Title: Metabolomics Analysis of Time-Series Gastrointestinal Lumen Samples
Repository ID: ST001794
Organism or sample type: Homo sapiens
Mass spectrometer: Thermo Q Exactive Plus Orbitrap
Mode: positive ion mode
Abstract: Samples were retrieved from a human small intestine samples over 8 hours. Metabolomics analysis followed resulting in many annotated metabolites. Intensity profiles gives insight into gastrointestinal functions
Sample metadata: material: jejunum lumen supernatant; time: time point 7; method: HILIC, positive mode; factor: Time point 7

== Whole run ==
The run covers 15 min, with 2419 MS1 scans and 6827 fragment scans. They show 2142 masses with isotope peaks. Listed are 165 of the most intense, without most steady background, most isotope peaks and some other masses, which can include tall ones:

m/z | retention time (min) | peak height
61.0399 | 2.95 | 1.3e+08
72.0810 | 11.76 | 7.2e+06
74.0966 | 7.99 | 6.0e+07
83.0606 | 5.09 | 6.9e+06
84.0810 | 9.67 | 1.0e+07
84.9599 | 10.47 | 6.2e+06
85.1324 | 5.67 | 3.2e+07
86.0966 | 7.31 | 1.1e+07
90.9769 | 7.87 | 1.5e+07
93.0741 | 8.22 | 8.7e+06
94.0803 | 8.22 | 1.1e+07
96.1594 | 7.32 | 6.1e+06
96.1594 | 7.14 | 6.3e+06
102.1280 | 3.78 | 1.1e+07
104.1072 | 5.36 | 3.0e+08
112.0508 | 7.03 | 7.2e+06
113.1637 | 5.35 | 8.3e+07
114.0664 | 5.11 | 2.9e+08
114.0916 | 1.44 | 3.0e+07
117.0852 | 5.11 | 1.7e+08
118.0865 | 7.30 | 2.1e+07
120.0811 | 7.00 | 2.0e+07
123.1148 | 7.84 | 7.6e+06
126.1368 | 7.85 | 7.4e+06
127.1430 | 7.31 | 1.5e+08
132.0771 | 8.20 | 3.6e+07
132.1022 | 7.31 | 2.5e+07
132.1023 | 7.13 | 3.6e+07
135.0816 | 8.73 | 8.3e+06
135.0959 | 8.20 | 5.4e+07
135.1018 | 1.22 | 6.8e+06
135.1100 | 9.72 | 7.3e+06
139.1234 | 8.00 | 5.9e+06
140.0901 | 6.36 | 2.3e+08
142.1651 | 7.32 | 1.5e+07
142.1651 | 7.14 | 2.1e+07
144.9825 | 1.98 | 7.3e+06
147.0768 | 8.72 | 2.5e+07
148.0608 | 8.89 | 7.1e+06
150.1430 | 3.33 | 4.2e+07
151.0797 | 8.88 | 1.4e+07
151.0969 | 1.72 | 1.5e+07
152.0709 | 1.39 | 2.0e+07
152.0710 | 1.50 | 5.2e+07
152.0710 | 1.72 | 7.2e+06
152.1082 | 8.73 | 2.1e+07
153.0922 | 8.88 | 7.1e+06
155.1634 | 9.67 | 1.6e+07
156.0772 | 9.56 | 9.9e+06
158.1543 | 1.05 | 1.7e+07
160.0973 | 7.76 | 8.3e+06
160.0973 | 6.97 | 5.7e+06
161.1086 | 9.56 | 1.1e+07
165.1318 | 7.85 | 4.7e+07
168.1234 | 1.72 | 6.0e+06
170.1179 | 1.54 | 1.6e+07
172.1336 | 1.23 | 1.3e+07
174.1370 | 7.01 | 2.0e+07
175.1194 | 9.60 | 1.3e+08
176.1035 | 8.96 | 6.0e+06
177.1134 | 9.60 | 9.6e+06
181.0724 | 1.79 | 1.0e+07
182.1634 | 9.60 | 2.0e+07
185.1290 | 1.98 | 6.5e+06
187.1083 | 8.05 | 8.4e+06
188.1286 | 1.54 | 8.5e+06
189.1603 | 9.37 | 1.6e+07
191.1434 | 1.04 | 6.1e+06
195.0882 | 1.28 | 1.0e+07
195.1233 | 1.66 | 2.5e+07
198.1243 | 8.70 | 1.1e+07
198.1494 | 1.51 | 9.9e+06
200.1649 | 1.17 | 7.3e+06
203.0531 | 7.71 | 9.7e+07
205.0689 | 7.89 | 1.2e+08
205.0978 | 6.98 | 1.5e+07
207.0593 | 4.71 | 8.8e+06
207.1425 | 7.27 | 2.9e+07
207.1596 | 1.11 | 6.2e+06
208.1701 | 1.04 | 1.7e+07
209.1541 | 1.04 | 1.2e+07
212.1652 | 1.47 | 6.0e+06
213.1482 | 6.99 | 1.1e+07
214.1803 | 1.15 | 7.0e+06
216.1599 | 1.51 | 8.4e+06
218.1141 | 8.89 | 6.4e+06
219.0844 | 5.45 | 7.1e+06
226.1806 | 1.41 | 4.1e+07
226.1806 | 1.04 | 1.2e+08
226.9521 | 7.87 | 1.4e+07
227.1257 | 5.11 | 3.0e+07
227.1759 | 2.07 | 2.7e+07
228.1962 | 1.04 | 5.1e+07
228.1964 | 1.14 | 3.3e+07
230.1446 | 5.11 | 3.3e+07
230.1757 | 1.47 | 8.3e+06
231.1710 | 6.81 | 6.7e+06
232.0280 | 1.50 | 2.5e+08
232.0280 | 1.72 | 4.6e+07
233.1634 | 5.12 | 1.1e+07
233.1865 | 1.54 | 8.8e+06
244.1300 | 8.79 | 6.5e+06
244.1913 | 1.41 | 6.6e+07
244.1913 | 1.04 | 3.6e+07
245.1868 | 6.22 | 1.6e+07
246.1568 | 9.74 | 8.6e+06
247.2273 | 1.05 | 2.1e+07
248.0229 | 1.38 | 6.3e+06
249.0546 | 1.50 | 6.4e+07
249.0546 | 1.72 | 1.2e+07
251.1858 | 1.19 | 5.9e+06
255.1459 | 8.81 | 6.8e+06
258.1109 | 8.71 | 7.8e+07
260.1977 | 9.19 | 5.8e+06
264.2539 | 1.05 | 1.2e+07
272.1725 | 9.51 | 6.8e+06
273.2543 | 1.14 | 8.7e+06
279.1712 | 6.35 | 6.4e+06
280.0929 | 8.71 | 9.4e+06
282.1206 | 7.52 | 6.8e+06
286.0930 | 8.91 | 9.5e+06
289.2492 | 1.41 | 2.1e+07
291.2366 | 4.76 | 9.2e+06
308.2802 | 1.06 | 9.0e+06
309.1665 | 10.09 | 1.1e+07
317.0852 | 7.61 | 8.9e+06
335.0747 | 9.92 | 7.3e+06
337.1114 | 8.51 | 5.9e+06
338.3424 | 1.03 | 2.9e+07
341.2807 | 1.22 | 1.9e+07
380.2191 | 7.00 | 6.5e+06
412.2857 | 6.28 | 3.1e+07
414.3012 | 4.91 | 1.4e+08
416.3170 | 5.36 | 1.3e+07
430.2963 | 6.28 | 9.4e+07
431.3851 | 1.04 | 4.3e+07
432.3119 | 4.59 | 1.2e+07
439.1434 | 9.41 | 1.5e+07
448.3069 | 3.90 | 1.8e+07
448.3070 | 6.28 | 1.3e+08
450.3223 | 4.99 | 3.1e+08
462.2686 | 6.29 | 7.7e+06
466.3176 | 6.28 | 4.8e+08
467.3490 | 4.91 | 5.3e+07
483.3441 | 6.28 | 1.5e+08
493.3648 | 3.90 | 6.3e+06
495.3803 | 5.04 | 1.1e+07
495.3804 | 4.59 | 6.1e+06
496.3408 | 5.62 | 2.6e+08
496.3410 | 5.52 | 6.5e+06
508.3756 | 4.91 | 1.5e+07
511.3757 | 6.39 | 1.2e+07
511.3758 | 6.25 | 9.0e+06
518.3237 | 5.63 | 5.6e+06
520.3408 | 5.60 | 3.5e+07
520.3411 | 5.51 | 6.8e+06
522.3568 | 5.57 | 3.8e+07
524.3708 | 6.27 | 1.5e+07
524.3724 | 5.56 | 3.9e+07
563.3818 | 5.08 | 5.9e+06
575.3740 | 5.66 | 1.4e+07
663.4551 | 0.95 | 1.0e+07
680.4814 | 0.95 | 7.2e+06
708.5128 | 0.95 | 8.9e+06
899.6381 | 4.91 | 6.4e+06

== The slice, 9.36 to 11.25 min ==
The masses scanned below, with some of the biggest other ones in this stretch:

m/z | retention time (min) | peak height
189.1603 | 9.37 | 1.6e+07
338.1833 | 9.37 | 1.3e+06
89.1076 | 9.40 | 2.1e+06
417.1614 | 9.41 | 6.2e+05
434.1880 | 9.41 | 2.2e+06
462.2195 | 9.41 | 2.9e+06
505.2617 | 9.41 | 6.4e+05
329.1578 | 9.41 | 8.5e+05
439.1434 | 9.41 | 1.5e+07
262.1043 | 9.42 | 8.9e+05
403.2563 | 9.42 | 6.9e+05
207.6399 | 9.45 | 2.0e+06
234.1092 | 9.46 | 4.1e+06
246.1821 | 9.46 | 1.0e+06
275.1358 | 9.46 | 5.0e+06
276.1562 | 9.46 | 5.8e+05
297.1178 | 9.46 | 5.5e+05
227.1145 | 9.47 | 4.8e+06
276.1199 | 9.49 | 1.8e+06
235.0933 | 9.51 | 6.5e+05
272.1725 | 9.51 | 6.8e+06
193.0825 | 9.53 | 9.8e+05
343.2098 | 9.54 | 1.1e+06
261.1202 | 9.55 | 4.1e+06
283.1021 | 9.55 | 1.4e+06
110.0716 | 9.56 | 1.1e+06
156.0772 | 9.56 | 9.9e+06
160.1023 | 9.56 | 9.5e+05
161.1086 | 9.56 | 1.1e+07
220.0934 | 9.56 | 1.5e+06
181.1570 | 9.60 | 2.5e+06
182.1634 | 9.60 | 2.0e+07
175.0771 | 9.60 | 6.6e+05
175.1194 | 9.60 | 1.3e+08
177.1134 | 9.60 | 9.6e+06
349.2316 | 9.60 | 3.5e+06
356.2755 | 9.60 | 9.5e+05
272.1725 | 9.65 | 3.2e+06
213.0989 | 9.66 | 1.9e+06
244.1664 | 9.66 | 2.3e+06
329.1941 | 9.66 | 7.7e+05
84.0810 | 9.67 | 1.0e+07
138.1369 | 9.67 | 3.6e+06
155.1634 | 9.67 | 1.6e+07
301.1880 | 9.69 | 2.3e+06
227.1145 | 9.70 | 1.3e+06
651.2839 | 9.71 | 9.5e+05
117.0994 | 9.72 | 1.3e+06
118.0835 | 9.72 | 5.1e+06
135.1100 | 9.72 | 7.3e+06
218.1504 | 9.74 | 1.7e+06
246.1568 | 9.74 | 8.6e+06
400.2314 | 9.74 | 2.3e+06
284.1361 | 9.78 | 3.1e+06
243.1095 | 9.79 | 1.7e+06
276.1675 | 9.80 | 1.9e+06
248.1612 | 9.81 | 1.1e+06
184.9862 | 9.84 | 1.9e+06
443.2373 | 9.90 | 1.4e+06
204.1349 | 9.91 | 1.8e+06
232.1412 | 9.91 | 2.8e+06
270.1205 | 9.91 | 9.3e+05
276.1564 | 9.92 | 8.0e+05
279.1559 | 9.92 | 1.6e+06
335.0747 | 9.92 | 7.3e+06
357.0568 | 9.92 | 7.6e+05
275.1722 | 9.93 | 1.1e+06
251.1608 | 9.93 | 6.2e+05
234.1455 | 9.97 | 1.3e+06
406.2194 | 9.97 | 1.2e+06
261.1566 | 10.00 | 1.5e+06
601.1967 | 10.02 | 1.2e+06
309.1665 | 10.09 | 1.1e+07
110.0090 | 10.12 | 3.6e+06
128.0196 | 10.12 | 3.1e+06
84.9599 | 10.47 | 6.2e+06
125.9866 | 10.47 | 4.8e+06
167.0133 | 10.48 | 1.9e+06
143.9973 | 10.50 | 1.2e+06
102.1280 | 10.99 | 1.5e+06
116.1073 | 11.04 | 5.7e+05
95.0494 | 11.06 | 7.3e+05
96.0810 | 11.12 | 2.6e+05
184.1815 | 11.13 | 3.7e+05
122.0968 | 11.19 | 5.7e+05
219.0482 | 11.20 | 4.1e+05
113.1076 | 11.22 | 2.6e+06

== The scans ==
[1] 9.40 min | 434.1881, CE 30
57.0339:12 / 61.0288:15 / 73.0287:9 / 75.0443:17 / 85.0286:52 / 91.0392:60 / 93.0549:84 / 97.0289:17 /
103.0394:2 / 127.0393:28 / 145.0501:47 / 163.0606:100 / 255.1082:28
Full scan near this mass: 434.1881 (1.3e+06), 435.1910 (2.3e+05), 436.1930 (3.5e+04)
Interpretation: Ion C15H32NO13+, likely [M+NH4]+ of C15H28O13; structure open.
Fragment ions: m/z 57.0339 C3H5O+; m/z 61.0288 C2H5O2+; m/z 73.0287 C3H5O2+; m/z 75.0443 C3H7O2+; m/z 85.0286 C4H5O2+; m/z 91.0392 C3H7O3+; m/z 93.0549 C3H9O3+; m/z 97.0289 C5H5O2+; m/z 127.0393 C6H7O3+; m/z 145.0501 C6H9O4+; m/z 163.0606 C6H11O5+; m/z 255.1082 C9H19O8+
Chance of each structure for C15H28O13 [M+NH4]+: OCC(O)COC1OC(COC2OC(CO)C(O)C(O)C2O)C(O)C(O)C1O: 9%; OCC1OC(OCC(O)COC2OC(CO)C(O)C(O)C2O)C(O)C(O)C1O: 5%; 2-(D-glucopyranosyloxy)-3-hydroxypropyl D-galactopyranoside, OCC(COC1OC(CO)C(O)C(O)C1O)OC1OC(CO)C(O)C(O)C1O: 4%; something else: 82%

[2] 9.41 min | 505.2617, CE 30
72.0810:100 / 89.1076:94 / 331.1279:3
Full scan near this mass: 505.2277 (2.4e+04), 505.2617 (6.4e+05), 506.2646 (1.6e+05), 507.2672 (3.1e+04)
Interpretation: Small ions: 89.1076 C4H13N2+, 72.0810 C4H10N+. Formula candidates: C19H41N2O13+, score 0.19.

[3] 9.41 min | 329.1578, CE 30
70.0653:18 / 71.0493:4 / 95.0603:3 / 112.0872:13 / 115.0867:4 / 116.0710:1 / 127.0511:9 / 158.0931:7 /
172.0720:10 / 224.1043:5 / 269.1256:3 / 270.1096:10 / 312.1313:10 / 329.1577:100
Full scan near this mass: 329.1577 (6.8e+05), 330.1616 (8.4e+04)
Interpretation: Best ion formula, uncertain: C12H21N6O5+.
Fragment ions: m/z 70.0653 C4H8N+; m/z 71.0493 C4H7O+; m/z 95.0603 C5H7N2+; m/z 112.0872 C5H10N3+; m/z 115.0867 C5H11N2O+; m/z 116.0710 C5H10NO2+; m/z 127.0511 C5H7N2O2+; m/z 158.0931 C6H12N3O2+; m/z 172.0720 C6H10N3O3+; m/z 224.1043 C10H14N3O3+; m/z 269.1256 C11H17N4O4+ loss of CH4N2O; m/z 270.1096 C11H16N3O5+ loss of CH5N3; m/z 312.1313 C12H18N5O5+ loss of NH3; m/z 329.1577 C12H21N6O5+ precursor

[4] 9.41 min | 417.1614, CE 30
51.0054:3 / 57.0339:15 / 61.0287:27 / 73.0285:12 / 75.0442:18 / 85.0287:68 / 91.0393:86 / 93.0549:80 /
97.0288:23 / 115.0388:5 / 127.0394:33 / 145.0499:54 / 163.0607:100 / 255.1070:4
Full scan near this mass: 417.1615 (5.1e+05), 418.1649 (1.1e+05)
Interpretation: Comes out with scan 1, and the two masses fit one molecule, C15H28O13, as [M+NH4]+ there and [M+H]+ here. The ion is then C15H29O13+.
Fragment ions: m/z 57.0339 C3H5O+; m/z 61.0287 C2H5O2+; m/z 73.0285 C3H5O2+; m/z 75.0442 C3H7O2+; m/z 85.0287 C4H5O2+; m/z 91.0393 C3H7O3+; m/z 93.0549 C3H9O3+; m/z 97.0288 C5H5O2+; m/z 115.0388 C5H7O3+; m/z 127.0394 C6H7O3+; m/z 145.0499 C6H9O4+; m/z 163.0607 C6H11O5+

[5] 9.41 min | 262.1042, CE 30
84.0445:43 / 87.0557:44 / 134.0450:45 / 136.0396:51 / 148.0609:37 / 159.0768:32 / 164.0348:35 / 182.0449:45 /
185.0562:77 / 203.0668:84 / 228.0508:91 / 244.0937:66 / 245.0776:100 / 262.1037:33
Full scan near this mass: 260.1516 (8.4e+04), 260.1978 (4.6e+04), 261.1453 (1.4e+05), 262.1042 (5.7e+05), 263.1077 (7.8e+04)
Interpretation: Ion C9H16N3O6+, likely [M+H]+ of C9H15N3O6; structure open. Class: Carboxylic acids and derivatives.
Fragment ions: m/z 84.0445 C4H6NO+; m/z 87.0557 C3H7N2O+; m/z 134.0450 C4H8NO4+; m/z 136.0396 C7H6NO2+; m/z 148.0609 C5H10NO4+; m/z 159.0768 C6H11N2O3+; m/z 164.0348 C8H6NO3+; m/z 182.0449 C8H8NO4+; m/z 185.0562 C7H9N2O4+ loss of C2H7NO2; m/z 203.0668 C7H11N2O5+ loss of C2H5NO; m/z 244.0937 C9H14N3O5+ loss of H2O; m/z 245.0776 C9H13N2O6+ loss of NH3; m/z 262.1037 C9H16N3O6+ precursor
Chance of each structure for C9H15N3O6 [M+H]+: Gln-Asp, NC(=O)CCC(N)C(=O)NC(CC(=O)O)C(=O)O: 22%; Asn-Glu, NC(=O)CC(N)C(=O)NC(CCC(=O)O)C(=O)O: 16%; aspartylglutamine, NC(=O)CCC(NC(=O)C(N)CC(=O)O)C(=O)O: 8%; glu-asn, NC(=O)CC(NC(=O)C(N)CCC(=O)O)C(=O)O: 3%; something else: 51%

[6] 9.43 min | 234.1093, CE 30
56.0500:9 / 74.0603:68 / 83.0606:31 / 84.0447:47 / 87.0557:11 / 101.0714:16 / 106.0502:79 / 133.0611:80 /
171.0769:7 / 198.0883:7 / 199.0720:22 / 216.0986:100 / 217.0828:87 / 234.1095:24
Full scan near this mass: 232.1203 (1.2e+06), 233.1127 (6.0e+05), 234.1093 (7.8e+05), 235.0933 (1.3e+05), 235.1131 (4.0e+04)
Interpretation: [M+H]+ of C8H15N3O5; a weak lead is Glutaminyl-serine, NC(=O)CCC(N)C(=O)NC(CO)C(=O)O or something close to it.
Fragment ions: m/z 56.0500 C3H6N+; m/z 74.0603 C3H8NO+; m/z 83.0606 C4H7N2+; m/z 84.0447 C4H6NO+; m/z 87.0557 C3H7N2O+; m/z 101.0714 C4H9N2O+; m/z 106.0502 C3H8NO3+; m/z 133.0611 C4H9N2O3+; m/z 171.0769 C7H11N2O3+ loss of CH5NO2; m/z 198.0883 C8H12N3O3+ loss of 2 H2O; m/z 199.0720 C8H11N2O4+ loss of H2O + NH3; m/z 216.0986 C8H14N3O4+ loss of H2O; m/z 217.0828 C8H13N2O5+ loss of NH3; m/z 234.1095 C8H16N3O5+ precursor

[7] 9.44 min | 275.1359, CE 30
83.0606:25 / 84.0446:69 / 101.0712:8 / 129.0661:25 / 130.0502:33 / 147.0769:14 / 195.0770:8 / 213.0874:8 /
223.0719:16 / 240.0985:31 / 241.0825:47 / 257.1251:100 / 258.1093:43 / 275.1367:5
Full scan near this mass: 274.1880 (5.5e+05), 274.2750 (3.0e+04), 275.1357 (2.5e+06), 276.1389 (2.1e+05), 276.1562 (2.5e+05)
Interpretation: [M+H]+ of C10H18N4O5; a weak lead is H-Gln-Gln-OH, NC(=O)CCC(N)C(=O)NC(CCC(N)=O)C(=O)O or something close to it.
Fragment ions: m/z 83.0606 C4H7N2+; m/z 84.0446 C4H6NO+; m/z 101.0712 C4H9N2O+; m/z 129.0661 C5H9N2O2+; m/z 130.0502 C5H8NO3+; m/z 147.0769 C5H11N2O3+; m/z 195.0770 C9H11N2O3+; m/z 213.0874 C9H13N2O4+ loss of CH6N2O; m/z 240.0985 C10H14N3O4+ loss of H2O + NH3; m/z 257.1251 C10H17N4O4+ loss of H2O; m/z 258.1093 C10H16N3O5+ loss of NH3; m/z 275.1367 C10H19N4O5+ precursor
Chance of each structure for C10H18N4O5 [M+H]+: H-Gln-Gln-OH, NC(=O)CCC(N)C(=O)NC(CCC(N)=O)C(=O)O: 42%; something else: 58%

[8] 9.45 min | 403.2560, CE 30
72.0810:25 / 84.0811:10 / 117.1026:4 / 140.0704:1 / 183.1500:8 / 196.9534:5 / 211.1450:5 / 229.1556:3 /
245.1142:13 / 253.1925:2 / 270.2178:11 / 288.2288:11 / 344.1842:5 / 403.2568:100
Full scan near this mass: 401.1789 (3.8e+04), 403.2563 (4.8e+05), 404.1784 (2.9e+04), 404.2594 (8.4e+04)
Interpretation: Best ion formula, uncertain: C18H35N4O6+.
Fragment ions: m/z 72.0810 C4H10N+; m/z 84.0811 C5H10N+; m/z 117.1026 C5H13N2O+; m/z 140.0704 C7H10NO2+; m/z 183.1500 C10H19N2O+; m/z 211.1450 C11H19N2O2+; m/z 229.1556 C11H21N2O3+; m/z 245.1142 C10H17N2O5+; m/z 253.1925 C14H25N2O2+; m/z 270.2178 C14H28N3O2+; m/z 288.2288 C14H30N3O3+; m/z 403.2568 C18H35N4O6+ precursor

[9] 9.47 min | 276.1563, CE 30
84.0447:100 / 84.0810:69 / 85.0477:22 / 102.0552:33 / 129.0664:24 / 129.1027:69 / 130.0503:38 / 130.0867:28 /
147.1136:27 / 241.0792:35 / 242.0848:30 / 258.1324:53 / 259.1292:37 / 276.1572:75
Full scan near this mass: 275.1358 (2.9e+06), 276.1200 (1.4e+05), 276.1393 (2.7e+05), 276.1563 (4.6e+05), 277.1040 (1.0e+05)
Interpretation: Ion C11H22N3O5+, likely [M+H]+ of C11H21N3O5; structure open.
Fragment ions: m/z 84.0447 C4H6NO+; m/z 84.0810 C5H10N+; m/z 102.0552 C4H8NO2+; m/z 129.0664 C5H9N2O2+; m/z 129.1027 C6H13N2O+; m/z 130.0503 C5H8NO3+; m/z 130.0867 C6H12NO2+; m/z 147.1136 C6H15N2O2+; m/z 259.1292 C11H19N2O5+ loss of NH3; m/z 276.1572 C11H22N3O5+ precursor
Chance of each structure for C11H21N3O5 [M+H]+: gamma-Glutamyllysine, NCCCCC(NC(=O)CCC(N)C(=O)O)C(=O)O: 21%; lysylglutamic acid, NCCCCC(N)C(=O)NC(CCC(=O)O)C(=O)O: 15%; H-Glu-Lys-OH, NCCCCC(NC(=O)C(N)CCC(=O)O)C(=O)O: 8%; something else: 56%

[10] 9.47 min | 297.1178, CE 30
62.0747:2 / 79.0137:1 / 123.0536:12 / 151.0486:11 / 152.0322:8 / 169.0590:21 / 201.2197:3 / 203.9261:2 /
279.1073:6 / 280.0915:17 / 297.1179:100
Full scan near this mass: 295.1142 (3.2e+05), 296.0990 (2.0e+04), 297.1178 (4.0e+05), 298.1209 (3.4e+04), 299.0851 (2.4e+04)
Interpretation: Elutes with scan 7, and together they fit one molecule, C10H18N4O5, as [M+H]+ there and [M+Na]+ here. So this ion is probably C10H18N4NaO5+.
Fragment ions: m/z 123.0536 C4H8N2NaO+; m/z 151.0486 C5H8N2NaO2+; m/z 152.0322 C5H7NNaO3+; m/z 169.0590 C5H10N2NaO3+; m/z 279.1073 C10H16N4NaO4+ loss of H2O; m/z 280.0915 C10H15N3NaO5+ loss of NH3; m/z 297.1179 C10H18N4NaO5+ precursor
Chance of each structure for C10H18N4O5 [M+Na]+: H-Gln-Gln-OH, NC(=O)CCC(N)C(=O)NC(CCC(N)=O)C(=O)O: 49%; NC(=O)CCC(NC(=O)CCC(N)C(N)=O)C(=O)O (in silico): 3%; something else: 48%

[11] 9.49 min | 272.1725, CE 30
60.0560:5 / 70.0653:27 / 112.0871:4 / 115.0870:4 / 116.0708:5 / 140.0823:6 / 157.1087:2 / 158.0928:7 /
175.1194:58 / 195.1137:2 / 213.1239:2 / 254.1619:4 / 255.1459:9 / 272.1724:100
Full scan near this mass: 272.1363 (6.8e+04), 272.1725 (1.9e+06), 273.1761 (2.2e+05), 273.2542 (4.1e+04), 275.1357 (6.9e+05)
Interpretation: C11H21N5O3, [M+H]+: Prolylarginine or an isomer (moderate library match). N=C(N)NCCCC(NC(=O)C1CCCN1)C(=O)O.
Fragment ions: m/z 70.0653 C4H8N+; m/z 112.0871 C5H10N3+; m/z 115.0870 C5H11N2O+; m/z 116.0708 C5H10NO2+; m/z 140.0823 C6H10N3O+; m/z 157.1087 C6H13N4O+; m/z 158.0928 C6H12N3O2+; m/z 175.1194 C6H15N4O2+ loss of C5H7NO; m/z 195.1137 C10H15N2O2+ loss of CH7N3O; m/z 213.1239 C10H17N2O3+ loss of CH5N3; m/z 254.1619 C11H20N5O2+ loss of H2O; m/z 255.1459 C11H19N4O3+ loss of NH3; m/z 272.1724 C11H22N5O3+ precursor

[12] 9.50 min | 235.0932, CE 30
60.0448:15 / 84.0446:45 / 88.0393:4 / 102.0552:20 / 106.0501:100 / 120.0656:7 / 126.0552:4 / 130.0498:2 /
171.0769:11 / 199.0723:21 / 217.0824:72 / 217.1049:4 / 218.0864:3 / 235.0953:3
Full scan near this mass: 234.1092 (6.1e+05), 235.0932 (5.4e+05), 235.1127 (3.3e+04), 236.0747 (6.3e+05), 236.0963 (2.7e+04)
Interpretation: [M+H]+ of C8H14N2O6; a weak lead is H-glu-ser-oh, NC(CCC(=O)O)C(=O)NC(CO)C(=O)O or something close to it. Class: Carboxylic acids and derivatives.
Fragment ions: m/z 60.0448 C2H6NO+; m/z 84.0446 C4H6NO+; m/z 102.0552 C4H8NO2+; m/z 106.0501 C3H8NO3+; m/z 120.0656 C4H10NO3+; m/z 171.0769 C7H11N2O3+ loss of CH2O2 + H2O; m/z 199.0723 C8H11N2O4+ loss of 2 H2O; m/z 217.0824 C8H13N2O5+ loss of H2O; m/z 235.0953 C8H15N2O6+ precursor

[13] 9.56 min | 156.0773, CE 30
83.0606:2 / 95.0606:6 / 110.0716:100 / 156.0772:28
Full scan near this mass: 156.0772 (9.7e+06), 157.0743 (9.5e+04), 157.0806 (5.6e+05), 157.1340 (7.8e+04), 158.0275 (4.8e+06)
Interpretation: [M+H]+ of C6H9N3O2; a weak lead is histidine, NC(Cc1c[nH]cn1)C(=O)O or something close to it. Class: Carboxylic acids and derivatives.
Fragment ions: m/z 95.0606 C5H7N2+ loss of CH3NO2; m/z 110.0716 C5H8N3+ loss of CH2O2; m/z 156.0772 C6H10N3O2+ precursor
Chance of each structure for C6H9N3O2 [M+H]+: histidine, NC(Cc1c[nH]cn1)C(=O)O: 47%; something else: 53%

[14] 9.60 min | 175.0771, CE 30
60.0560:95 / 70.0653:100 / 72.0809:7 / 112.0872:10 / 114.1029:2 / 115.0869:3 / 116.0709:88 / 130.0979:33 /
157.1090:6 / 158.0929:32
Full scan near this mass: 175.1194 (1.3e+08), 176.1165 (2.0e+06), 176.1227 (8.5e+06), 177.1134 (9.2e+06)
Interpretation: Small ions: 130.0979 C5H12N3O+, 112.0872 C5H10N3+. The spectrum may be mixed.

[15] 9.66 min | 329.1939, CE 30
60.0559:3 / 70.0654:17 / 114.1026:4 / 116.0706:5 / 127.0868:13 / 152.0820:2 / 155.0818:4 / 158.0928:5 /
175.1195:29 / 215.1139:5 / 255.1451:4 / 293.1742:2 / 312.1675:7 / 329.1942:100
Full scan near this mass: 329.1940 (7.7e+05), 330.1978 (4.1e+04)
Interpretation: [M+H]+ of C13H24N6O4; probably H-Gly-Pro-Arg-OH, NCC(=O)N1CCCC1C(=O)NC(CCCN=C(N)N)C(=O)O or a near isomer.
Fragment ions: m/z 70.0654 C4H8N+; m/z 114.1026 C5H12N3+; m/z 116.0706 C5H10NO2+; m/z 127.0868 C6H11N2O+; m/z 152.0820 C7H10N3O+; m/z 155.0818 C7H11N2O2+; m/z 158.0928 C6H12N3O2+; m/z 175.1195 C6H15N4O2+; m/z 215.1139 C8H15N4O3+; m/z 255.1451 C11H19N4O3+ loss of C2H6N2O; m/z 312.1675 C13H22N5O4+ loss of NH3; m/z 329.1942 C13H25N6O4+ precursor

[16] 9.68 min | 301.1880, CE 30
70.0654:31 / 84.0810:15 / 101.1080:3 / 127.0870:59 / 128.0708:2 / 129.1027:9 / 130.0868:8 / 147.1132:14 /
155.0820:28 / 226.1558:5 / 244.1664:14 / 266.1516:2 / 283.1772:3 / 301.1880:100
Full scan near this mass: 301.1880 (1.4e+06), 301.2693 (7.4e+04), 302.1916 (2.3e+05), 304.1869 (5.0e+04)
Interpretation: [M+H]+ of C13H24N4O4; a weak lead is glycylprolyllysine, NCCCCC(NC(=O)C1CCCN1C(=O)CN)C(=O)O or something close to it.
Fragment ions: m/z 70.0654 C4H8N+; m/z 84.0810 C5H10N+; m/z 101.1080 C5H13N2+; m/z 127.0870 C6H11N2O+; m/z 129.1027 C6H13N2O+; m/z 130.0868 C6H12NO2+; m/z 147.1132 C6H15N2O2+; m/z 155.0820 C7H11N2O2+; m/z 226.1558 C11H20N3O2+ loss of C2H5NO2; m/z 244.1664 C11H22N3O3+ loss of C2H3NO; m/z 283.1772 C13H23N4O3+ loss of H2O; m/z 301.1880 C13H25N4O4+ precursor

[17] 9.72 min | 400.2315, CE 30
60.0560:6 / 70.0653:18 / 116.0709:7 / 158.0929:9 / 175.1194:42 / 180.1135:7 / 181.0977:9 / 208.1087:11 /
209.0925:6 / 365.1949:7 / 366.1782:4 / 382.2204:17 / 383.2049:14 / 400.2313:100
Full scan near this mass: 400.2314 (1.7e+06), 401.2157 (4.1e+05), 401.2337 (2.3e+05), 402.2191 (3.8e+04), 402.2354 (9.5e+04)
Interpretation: [M+H]+ of C16H29N7O5; a weak lead is glutaminylprolylarginine, NC(=O)CCC(N)C(=O)N1CCCC1C(=O)NC(CCCN=C(N)N)C(=O)O or something close to it.
Fragment ions: m/z 70.0653 C4H8N+; m/z 116.0709 C5H10NO2+; m/z 158.0929 C6H12N3O2+; m/z 175.1194 C6H15N4O2+; m/z 180.1135 C9H14N3O+; m/z 181.0977 C9H13N2O2+; m/z 208.1087 C10H14N3O2+; m/z 209.0925 C10H13N2O3+; m/z 365.1949 C16H25N6O4+ loss of H2O + NH3; m/z 382.2204 C16H28N7O4+ loss of H2O; m/z 383.2049 C16H27N6O5+ loss of NH3; m/z 400.2313 C16H30N7O5+ precursor

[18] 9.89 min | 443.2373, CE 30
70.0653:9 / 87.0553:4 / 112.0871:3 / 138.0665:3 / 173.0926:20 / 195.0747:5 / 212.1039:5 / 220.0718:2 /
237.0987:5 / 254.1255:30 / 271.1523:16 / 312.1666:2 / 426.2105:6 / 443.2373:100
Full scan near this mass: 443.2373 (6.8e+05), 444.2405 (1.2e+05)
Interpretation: Ion C17H31N8O6+, likely [M+H]+ of C17H30N8O6; structure open.
Fragment ions: m/z 70.0653 C4H8N+; m/z 87.0553 C3H7N2O+; m/z 112.0871 C5H10N3+; m/z 138.0665 C6H8N3O+; m/z 173.0926 C7H13N2O3+; m/z 212.1039 C9H14N3O3+; m/z 220.0718 C10H10N3O3+; m/z 237.0987 C10H13N4O3+; m/z 254.1255 C10H16N5O3+; m/z 271.1523 C10H19N6O3+; m/z 312.1666 C13H22N5O4+; m/z 426.2105 C17H28N7O6+ loss of NH3; m/z 443.2373 C17H31N8O6+ precursor
Chance of each structure for C17H30N8O6 [M+H]+: N=C(N)NCCCC(NC(=O)C(N)CC(N)=O)C(=O)N1CCCC1C(=O)NCC(=O)O (in silico): 15%; something else: 85%

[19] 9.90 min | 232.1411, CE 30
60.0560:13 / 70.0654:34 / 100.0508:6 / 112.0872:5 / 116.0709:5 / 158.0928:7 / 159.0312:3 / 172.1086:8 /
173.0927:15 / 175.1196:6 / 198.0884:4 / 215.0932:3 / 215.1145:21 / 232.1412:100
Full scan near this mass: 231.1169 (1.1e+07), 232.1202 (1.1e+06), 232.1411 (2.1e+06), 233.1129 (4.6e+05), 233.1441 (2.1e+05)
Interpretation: [M+H]+ of C8H17N5O3; a weak lead is Gly-Arg, N=C(N)NCCCC(NC(=O)CN)C(=O)O or something close to it.
Fragment ions: m/z 70.0654 C4H8N+; m/z 100.0508 C3H6N3O+; m/z 112.0872 C5H10N3+; m/z 116.0709 C5H10NO2+; m/z 158.0928 C6H12N3O2+ loss of C2H6N2O; m/z 172.1086 C7H14N3O2+ loss of CH4N2O; m/z 173.0927 C7H13N2O3+ loss of CH5N3; m/z 175.1196 C6H15N4O2+ loss of C2H3NO; m/z 215.1145 C8H15N4O3+ loss of NH3; m/z 232.1412 C8H18N5O3+ precursor

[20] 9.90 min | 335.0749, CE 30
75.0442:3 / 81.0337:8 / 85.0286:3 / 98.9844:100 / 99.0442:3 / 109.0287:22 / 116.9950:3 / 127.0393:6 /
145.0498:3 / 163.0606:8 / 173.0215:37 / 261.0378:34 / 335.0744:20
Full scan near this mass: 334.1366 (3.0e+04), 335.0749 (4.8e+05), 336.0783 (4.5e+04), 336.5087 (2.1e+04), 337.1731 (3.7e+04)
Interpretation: Ion C9H20O11P+, likely [M+H]+ of C9H19O11P; structure open. Class: Glycerophospholipids.
Fragment ions: m/z 81.0337 C5H5O+; m/z 98.9844 H4O4P+; m/z 109.0287 C6H5O2+; m/z 127.0393 C6H7O3+; m/z 163.0606 C6H11O5+; m/z 173.0215 C3H10O6P+; m/z 261.0378 C6H14O9P+ loss of C3H6O2; m/z 335.0744 C9H20O11P+ precursor
Chance of each structure for C9H19O11P [M+H]+: Glycerylphosphoinositol, O=P(O)(OCC(O)CO)OC1C(O)C(O)C(O)C(O)C1O: 39%; O=P(O)(OCC(O)CO)OC1OC(CO)C(O)C(O)C1O: 4%; O=P(O)(OC(CO)CO)OC1C(O)C(O)C(O)C(O)C1O (in silico): 3%; something else: 54%

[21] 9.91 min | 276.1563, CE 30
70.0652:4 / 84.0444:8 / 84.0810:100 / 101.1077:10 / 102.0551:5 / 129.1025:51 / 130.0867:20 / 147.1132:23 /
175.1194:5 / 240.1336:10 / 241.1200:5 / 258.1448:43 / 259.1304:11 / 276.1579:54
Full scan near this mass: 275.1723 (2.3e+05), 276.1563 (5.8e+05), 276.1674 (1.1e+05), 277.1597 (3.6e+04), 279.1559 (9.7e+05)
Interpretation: Level 3: C11H21N3O5 | [M+H]+ | NC(CCCCNC(=O)CCC(N)C(=O)O)C(=O)O or isomer.
Fragment ions: m/z 70.0652 C4H8N+; m/z 84.0444 C4H6NO+; m/z 84.0810 C5H10N+; m/z 101.1077 C5H13N2+; m/z 102.0551 C4H8NO2+; m/z 129.1025 C6H13N2O+; m/z 130.0867 C6H12NO2+; m/z 147.1132 C6H15N2O2+; m/z 258.1448 C11H20N3O4+ loss of H2O; m/z 259.1304 C11H19N2O5+ loss of NH3; m/z 276.1579 C11H22N3O5+ precursor

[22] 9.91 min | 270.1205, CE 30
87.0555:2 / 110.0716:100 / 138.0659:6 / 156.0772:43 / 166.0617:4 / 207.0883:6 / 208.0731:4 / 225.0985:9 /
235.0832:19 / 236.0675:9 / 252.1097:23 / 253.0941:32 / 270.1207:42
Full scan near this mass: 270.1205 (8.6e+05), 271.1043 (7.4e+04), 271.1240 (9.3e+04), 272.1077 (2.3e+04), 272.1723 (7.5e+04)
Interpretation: [M+H]+ of C10H15N5O4; a weak lead is Histidinyl-Asparagine, NC(=O)CC(NC(=O)C(N)Cc1cnc[nH]1)C(=O)O or something close to it.
Fragment ions: m/z 110.0716 C5H8N3+; m/z 138.0659 C6H8N3O+; m/z 156.0772 C6H10N3O2+; m/z 207.0883 C9H11N4O2+ loss of CH5NO2; m/z 225.0985 C9H13N4O3+ loss of CH3NO; m/z 235.0832 C10H11N4O3+ loss of H2O + NH3; m/z 252.1097 C10H14N5O3+ loss of H2O; m/z 253.0941 C10H13N4O4+ loss of NH3; m/z 270.1207 C10H16N5O4+ precursor
Chance of each structure for C10H15N5O4 [M+H]+: Histidinyl-Asparagine, NC(=O)CC(NC(=O)C(N)Cc1cnc[nH]1)C(=O)O: 7%; Asparaginyl-Histidine, NC(=O)CC(N)C(=O)NC(Cc1c[nH]cn1)C(=O)O: 6%; something else: 87%

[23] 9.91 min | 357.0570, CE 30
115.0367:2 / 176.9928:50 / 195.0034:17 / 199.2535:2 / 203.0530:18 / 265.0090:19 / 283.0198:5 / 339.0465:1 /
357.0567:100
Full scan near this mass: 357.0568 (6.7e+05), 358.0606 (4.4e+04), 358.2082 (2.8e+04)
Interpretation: Comes out with scan 20, and together they fit one molecule, C9H19O11P, as [M+H]+ there and [M+Na]+ here. The ion is then C9H19NaO11P+.
Fragment ions: m/z 176.9928 C3H7NaO5P+; m/z 195.0034 C3H9NaO6P+; m/z 203.0530 C6H12NaO6+; m/z 265.0090 C6H11NaO8P+ loss of C3H8O3; m/z 283.0198 C6H13NaO9P+ loss of C3H6O2; m/z 357.0567 C9H19NaO11P+ precursor
Chance of each structure for C9H19O11P [M+Na]+: Glycerylphosphoinositol, O=P(O)(OCC(O)CO)OC1C(O)C(O)C(O)C(O)C1O: 40%; O=P(O)(OC(CO)CO)OC1C(O)C(O)C(O)C(O)C1O (in silico): 5%; O=P(O)(OCC(O)CO)OC1OC(CO)C(O)C(O)C1O: 4%; something else: 51%

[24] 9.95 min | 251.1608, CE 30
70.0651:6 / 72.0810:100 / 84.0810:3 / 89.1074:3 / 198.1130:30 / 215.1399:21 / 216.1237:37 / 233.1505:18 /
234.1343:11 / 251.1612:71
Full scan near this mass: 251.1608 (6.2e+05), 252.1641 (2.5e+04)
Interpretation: Ion C10H23N2O5+, likely [M+H]+ of C10H22N2O5; structure open.
Fragment ions: m/z 70.0651 C4H8N+; m/z 72.0810 C4H10N+; m/z 198.1130 C10H16NO3+ loss of 2 H2O + NH3; m/z 215.1399 C10H19N2O3+ loss of 2 H2O; m/z 216.1237 C10H18NO4+ loss of H2O + NH3; m/z 233.1505 C10H21N2O4+ loss of H2O; m/z 234.1343 C10H20NO5+ loss of NH3; m/z 251.1612 C10H23N2O5+ precursor
Chance of each structure for C10H22N2O5 [M+H]+: NCCCCNCC(=O)C(O)C(O)C(O)CO (in silico): 5%; NCCCCNC1C(O)OC(CO)C(O)C1O (in silico): 4%; NCCCCNCC1(O)OC(CO)C(O)C1O (in silico): 4%; NCCCCNC(C=O)C(O)C(O)C(O)CO (in silico): 3%; something else: 84%

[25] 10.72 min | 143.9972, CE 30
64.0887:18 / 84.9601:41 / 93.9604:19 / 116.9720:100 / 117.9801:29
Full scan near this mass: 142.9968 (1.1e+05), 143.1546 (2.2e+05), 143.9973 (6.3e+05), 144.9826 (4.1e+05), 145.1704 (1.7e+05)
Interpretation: Reads as inorganic or metal-containing ion. A better scan would help confirm this.

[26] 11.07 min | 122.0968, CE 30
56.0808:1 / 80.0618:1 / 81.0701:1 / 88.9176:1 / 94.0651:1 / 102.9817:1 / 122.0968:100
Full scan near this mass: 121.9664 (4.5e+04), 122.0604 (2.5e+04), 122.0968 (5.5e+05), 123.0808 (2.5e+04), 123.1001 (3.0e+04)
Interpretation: Ion formula C8H12N+; adduct and structure open.
Fragment ions: m/z 81.0701 C6H9+ loss of C2H3N; m/z 94.0651 C6H8N+ loss of C2H4; m/z 122.0968 C8H12N+ precursor

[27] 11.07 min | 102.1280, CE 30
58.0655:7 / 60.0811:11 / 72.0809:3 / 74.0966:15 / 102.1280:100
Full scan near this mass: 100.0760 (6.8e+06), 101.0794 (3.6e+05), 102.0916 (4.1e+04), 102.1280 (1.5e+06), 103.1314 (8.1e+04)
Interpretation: Ion formula C6H16N+; adduct and structure open.
Fragment ions: m/z 58.0655 C3H8N+ loss of C3H8; m/z 60.0811 C3H10N+ loss of C3H6; m/z 72.0809 C4H10N+ loss of C2H6; m/z 74.0966 C4H12N+ loss of C2H4; m/z 102.1280 C6H16N+ precursor

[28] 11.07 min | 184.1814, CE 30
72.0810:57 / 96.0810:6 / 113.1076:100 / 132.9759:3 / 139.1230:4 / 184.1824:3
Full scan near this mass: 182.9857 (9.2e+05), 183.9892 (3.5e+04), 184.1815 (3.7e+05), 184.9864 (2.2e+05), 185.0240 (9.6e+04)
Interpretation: Ion formula C10H22N3+; adduct and structure open.
Fragment ions: m/z 72.0810 C4H10N+; m/z 96.0810 C6H10N+ loss of C4H12N2; m/z 113.1076 C6H13N2+ loss of C4H9N; m/z 184.1824 C10H22N3+ precursor

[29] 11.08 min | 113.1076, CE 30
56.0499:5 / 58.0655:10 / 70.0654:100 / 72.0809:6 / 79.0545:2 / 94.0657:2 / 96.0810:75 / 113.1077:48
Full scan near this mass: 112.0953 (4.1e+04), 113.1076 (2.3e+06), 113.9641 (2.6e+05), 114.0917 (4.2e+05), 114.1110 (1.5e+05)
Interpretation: Ion formula C6H13N2+; adduct and structure open.
Fragment ions: m/z 56.0499 C3H6N+ loss of C3H7N; m/z 58.0655 C3H8N+ loss of C3H5N; m/z 70.0654 C4H8N+ loss of C2H5N; m/z 72.0809 C4H10N+ loss of C2H3N; m/z 96.0810 C6H10N+ loss of NH3; m/z 113.1077 C6H13N2+ precursor

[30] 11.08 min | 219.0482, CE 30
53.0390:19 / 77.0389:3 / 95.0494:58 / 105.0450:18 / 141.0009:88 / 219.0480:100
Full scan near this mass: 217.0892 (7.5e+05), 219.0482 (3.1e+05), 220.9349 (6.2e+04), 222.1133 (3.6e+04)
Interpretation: Ion C12H11O2S+, likely [M+H]+ of C12H10O2S; structure open.
Fragment ions: m/z 53.0390 C4H5+; m/z 95.0494 C6H7O+; m/z 141.0009 C6H5O2S+ loss of C6H6; m/z 219.0480 C12H11O2S+ precursor
Chance of each structure for C12H10O2S [M+H]+: Diphenylsulfone, O=S(=O)(c1ccccc1)c1ccccc1: 47%; something else: 53%

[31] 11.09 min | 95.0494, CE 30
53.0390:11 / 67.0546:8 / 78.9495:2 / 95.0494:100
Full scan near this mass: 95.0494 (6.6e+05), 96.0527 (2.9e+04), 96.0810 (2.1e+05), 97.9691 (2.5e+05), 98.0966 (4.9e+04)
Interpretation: Ion formula C6H7O+; adduct and structure open.
Fragment ions: m/z 53.0390 C4H5+ loss of C2H2O; m/z 67.0546 C5H7+ loss of CO; m/z 95.0494 C6H7O+ precursor
Chance of each structure: Phenol, Oc1ccccc1 as [M+H]+: 21%; hex-3-en-5-yn-2-one, C#CC=CC(C)=O as [M+H]+: 10%; bicyclo[2.2.0]hex-5-en-2-one, O=C1CC2C=CC12 as [M+H]+: 7%; 2-methylpyrylium, Cc1cccc[o+]1 as [M]+: 4%; something else: 58%

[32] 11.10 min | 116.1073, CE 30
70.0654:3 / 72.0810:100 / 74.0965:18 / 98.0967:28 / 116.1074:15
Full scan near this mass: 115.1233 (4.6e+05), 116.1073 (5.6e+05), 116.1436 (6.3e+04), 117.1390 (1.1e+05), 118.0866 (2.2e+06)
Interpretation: Ion formula C6H14NO+; adduct and structure open.
Fragment ions: m/z 72.0810 C4H10N+ loss of C2H4O; m/z 74.0965 C4H12N+ loss of C2H2O; m/z 98.0967 C6H12N+ loss of H2O; m/z 116.1074 C6H14NO+ precursor

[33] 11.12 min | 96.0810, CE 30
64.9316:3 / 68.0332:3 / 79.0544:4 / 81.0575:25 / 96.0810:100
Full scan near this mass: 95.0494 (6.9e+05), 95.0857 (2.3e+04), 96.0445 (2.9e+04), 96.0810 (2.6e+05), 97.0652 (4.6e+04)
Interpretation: Ion C6H10N+, likely [M+H]+ of C6H9N; structure open.
Fragment ions: m/z 79.0544 C6H7+ loss of NH3; m/z 96.0810 C6H10N+ precursor
Chance of each structure for C6H9N [M+H]+: 2,5-Dimethyl-1H-pyrrole, Cc1ccc(C)[nH]1: 47%; 2,4-dimethyl-1H-pyrrole, Cc1c[nH]c(C)c1: 6%; 2,3-dimethyl-1H-pyrrole, Cc1cc[nH]c1C: 5%; 3,4-dimethyl-1H-pyrrole, Cc1c[nH]cc1C: 3%; something else: 39%

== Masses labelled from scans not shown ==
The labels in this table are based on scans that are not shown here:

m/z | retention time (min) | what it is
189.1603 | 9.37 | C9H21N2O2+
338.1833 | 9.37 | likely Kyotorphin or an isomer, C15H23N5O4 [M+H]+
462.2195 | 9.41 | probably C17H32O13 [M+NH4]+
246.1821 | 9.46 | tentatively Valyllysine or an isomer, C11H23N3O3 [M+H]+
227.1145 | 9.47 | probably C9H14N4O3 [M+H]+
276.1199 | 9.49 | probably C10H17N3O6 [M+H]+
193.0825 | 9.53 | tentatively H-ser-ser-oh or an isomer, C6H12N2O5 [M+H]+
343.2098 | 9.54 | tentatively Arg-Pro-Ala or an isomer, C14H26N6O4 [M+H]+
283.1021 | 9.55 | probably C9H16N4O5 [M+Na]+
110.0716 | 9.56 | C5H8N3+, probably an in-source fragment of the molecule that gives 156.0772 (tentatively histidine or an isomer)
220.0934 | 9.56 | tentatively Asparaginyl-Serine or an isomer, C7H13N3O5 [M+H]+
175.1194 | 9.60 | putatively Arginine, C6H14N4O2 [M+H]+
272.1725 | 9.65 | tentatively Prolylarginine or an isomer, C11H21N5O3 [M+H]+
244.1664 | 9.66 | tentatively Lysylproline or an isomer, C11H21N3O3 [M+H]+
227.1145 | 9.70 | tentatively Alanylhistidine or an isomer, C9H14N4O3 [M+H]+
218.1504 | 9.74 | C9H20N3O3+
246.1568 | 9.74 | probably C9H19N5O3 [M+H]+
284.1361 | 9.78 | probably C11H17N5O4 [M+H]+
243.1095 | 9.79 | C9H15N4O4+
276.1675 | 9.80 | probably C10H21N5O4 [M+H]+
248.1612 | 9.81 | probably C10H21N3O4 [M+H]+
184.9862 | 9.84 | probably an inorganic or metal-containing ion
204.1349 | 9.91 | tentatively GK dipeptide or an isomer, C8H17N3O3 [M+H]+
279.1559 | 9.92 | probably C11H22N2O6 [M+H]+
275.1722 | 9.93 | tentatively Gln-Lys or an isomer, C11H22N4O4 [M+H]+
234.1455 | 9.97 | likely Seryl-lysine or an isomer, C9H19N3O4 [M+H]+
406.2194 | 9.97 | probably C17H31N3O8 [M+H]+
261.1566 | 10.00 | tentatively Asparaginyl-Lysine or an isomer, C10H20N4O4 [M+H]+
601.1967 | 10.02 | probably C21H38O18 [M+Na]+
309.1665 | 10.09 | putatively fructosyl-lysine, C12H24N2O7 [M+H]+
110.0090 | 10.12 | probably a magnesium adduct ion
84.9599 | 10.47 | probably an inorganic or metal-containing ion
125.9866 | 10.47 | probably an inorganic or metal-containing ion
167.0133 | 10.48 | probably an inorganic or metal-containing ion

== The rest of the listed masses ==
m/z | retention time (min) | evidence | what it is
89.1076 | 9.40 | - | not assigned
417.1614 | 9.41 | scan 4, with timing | probably [M+H]+ of the molecule that gives 434.1880 (C15H28O13)
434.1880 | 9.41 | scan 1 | probably C15H28O13 [M+NH4]+
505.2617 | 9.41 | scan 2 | not assigned
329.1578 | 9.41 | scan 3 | tentatively C12H21N6O5+
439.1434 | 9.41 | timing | probably [M+Na]+ of the molecule that gives 434.1880 (C15H28O13)
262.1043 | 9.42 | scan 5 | probably C9H15N3O6 [M+H]+
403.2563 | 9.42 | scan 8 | tentatively C18H35N4O6+
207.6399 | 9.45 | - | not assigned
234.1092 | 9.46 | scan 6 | tentatively Glutaminyl-serine or an isomer, C8H15N3O5 [M+H]+
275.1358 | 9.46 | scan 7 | tentatively H-Gln-Gln-OH or an isomer, C10H18N4O5 [M+H]+
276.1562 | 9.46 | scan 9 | probably C11H21N3O5 [M+H]+
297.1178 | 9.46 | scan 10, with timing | probably [M+Na]+ of the molecule that gives 275.1358 (tentatively H-Gln-Gln-OH or an isomer)
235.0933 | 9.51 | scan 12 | tentatively H-glu-ser-oh or an isomer, C8H14N2O6 [M+H]+
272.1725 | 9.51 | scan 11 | tentatively Prolylarginine or an isomer, C11H21N5O3 [M+H]+
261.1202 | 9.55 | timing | probably [M+H]+ of the molecule that gives 283.1021 (C9H16N4O5)
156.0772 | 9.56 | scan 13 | tentatively histidine or an isomer, C6H9N3O2 [M+H]+
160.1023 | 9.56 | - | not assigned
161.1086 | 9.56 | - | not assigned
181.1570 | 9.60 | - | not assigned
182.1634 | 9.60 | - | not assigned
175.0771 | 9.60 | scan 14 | not assigned
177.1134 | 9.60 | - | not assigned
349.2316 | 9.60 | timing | probably [2M+H]+ of the molecule that gives 175.1194 (putatively Arginine)
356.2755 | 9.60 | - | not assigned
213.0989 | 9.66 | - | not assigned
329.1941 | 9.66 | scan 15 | likely H-Gly-Pro-Arg-OH or an isomer, C13H24N6O4 [M+H]+
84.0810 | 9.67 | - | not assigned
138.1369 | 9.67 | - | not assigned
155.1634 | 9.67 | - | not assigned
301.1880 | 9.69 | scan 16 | tentatively glycylprolyllysine or an isomer, C13H24N4O4 [M+H]+
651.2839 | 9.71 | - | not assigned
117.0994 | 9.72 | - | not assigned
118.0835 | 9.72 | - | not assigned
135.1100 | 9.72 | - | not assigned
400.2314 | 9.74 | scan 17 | tentatively glutaminylprolylarginine or an isomer, C16H29N7O5 [M+H]+
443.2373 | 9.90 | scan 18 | probably C17H30N8O6 [M+H]+
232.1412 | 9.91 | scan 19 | tentatively Gly-Arg or an isomer, C8H17N5O3 [M+H]+
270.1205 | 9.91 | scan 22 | tentatively Histidinyl-Asparagine or an isomer, C10H15N5O4 [M+H]+
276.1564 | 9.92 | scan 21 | tentatively NC(CCCCNC(=O)CCC(N)C(=O)O)C(=O)O or an isomer, C11H21N3O5 [M+H]+
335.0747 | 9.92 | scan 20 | probably C9H19O11P [M+H]+
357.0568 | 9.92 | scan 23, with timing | probably [M+Na]+ of the molecule that gives 335.0747 (C9H19O11P)
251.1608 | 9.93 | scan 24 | probably C10H22N2O5 [M+H]+
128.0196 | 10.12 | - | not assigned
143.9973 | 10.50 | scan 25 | probably an inorganic or metal-containing ion
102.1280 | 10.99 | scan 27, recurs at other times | C6H16N+ (perhaps background, or a peak's tail)
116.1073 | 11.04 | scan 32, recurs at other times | C6H14NO+ (perhaps background, or a peak's tail)
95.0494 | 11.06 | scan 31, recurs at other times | C6H7O+ (perhaps background, or a peak's tail)
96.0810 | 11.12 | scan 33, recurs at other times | probably C6H9N [M+H]+ (perhaps background, or a peak's tail)
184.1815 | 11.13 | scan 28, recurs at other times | C10H22N3+ (perhaps background, or a peak's tail)
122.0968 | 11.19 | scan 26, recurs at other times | C8H12N+ (perhaps background, or a peak's tail)
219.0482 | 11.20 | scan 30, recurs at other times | probably C12H10O2S [M+H]+ (perhaps background, or a peak's tail)
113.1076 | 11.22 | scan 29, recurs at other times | C6H13N2+ (perhaps background, or a peak's tail)

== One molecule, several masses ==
- At 9.41 min, 3 masses probably come from one molecule, C15H28O13: 434.1880 [M+NH4]+, 417.1614 [M+H]+ and 439.1434 [M+Na]+.
- At 9.46 min, 2 masses probably come from one molecule, tentatively H-Gln-Gln-OH or an isomer (C10H18N4O5): 275.1358 [M+H]+ and 297.1178 [M+Na]+.
- At 9.55 min, 2 masses probably come from one molecule, C9H16N4O5: 283.1021 [M+Na]+ and 261.1202 [M+H]+.
- At 9.56 min, 2 masses probably come from one molecule, tentatively histidine or an isomer (C6H9N3O2): 156.0772 [M+H]+ and 110.0716 fragment.
- At 9.60 min, 2 masses probably come from one molecule, putatively Arginine (C6H14N4O2): 175.1194 [M+H]+ and 349.2316 [2M+H]+.
- At 9.92 min, 2 masses probably come from one molecule, C9H19O11P: 335.0747 [M+H]+ and 357.0568 [M+Na]+.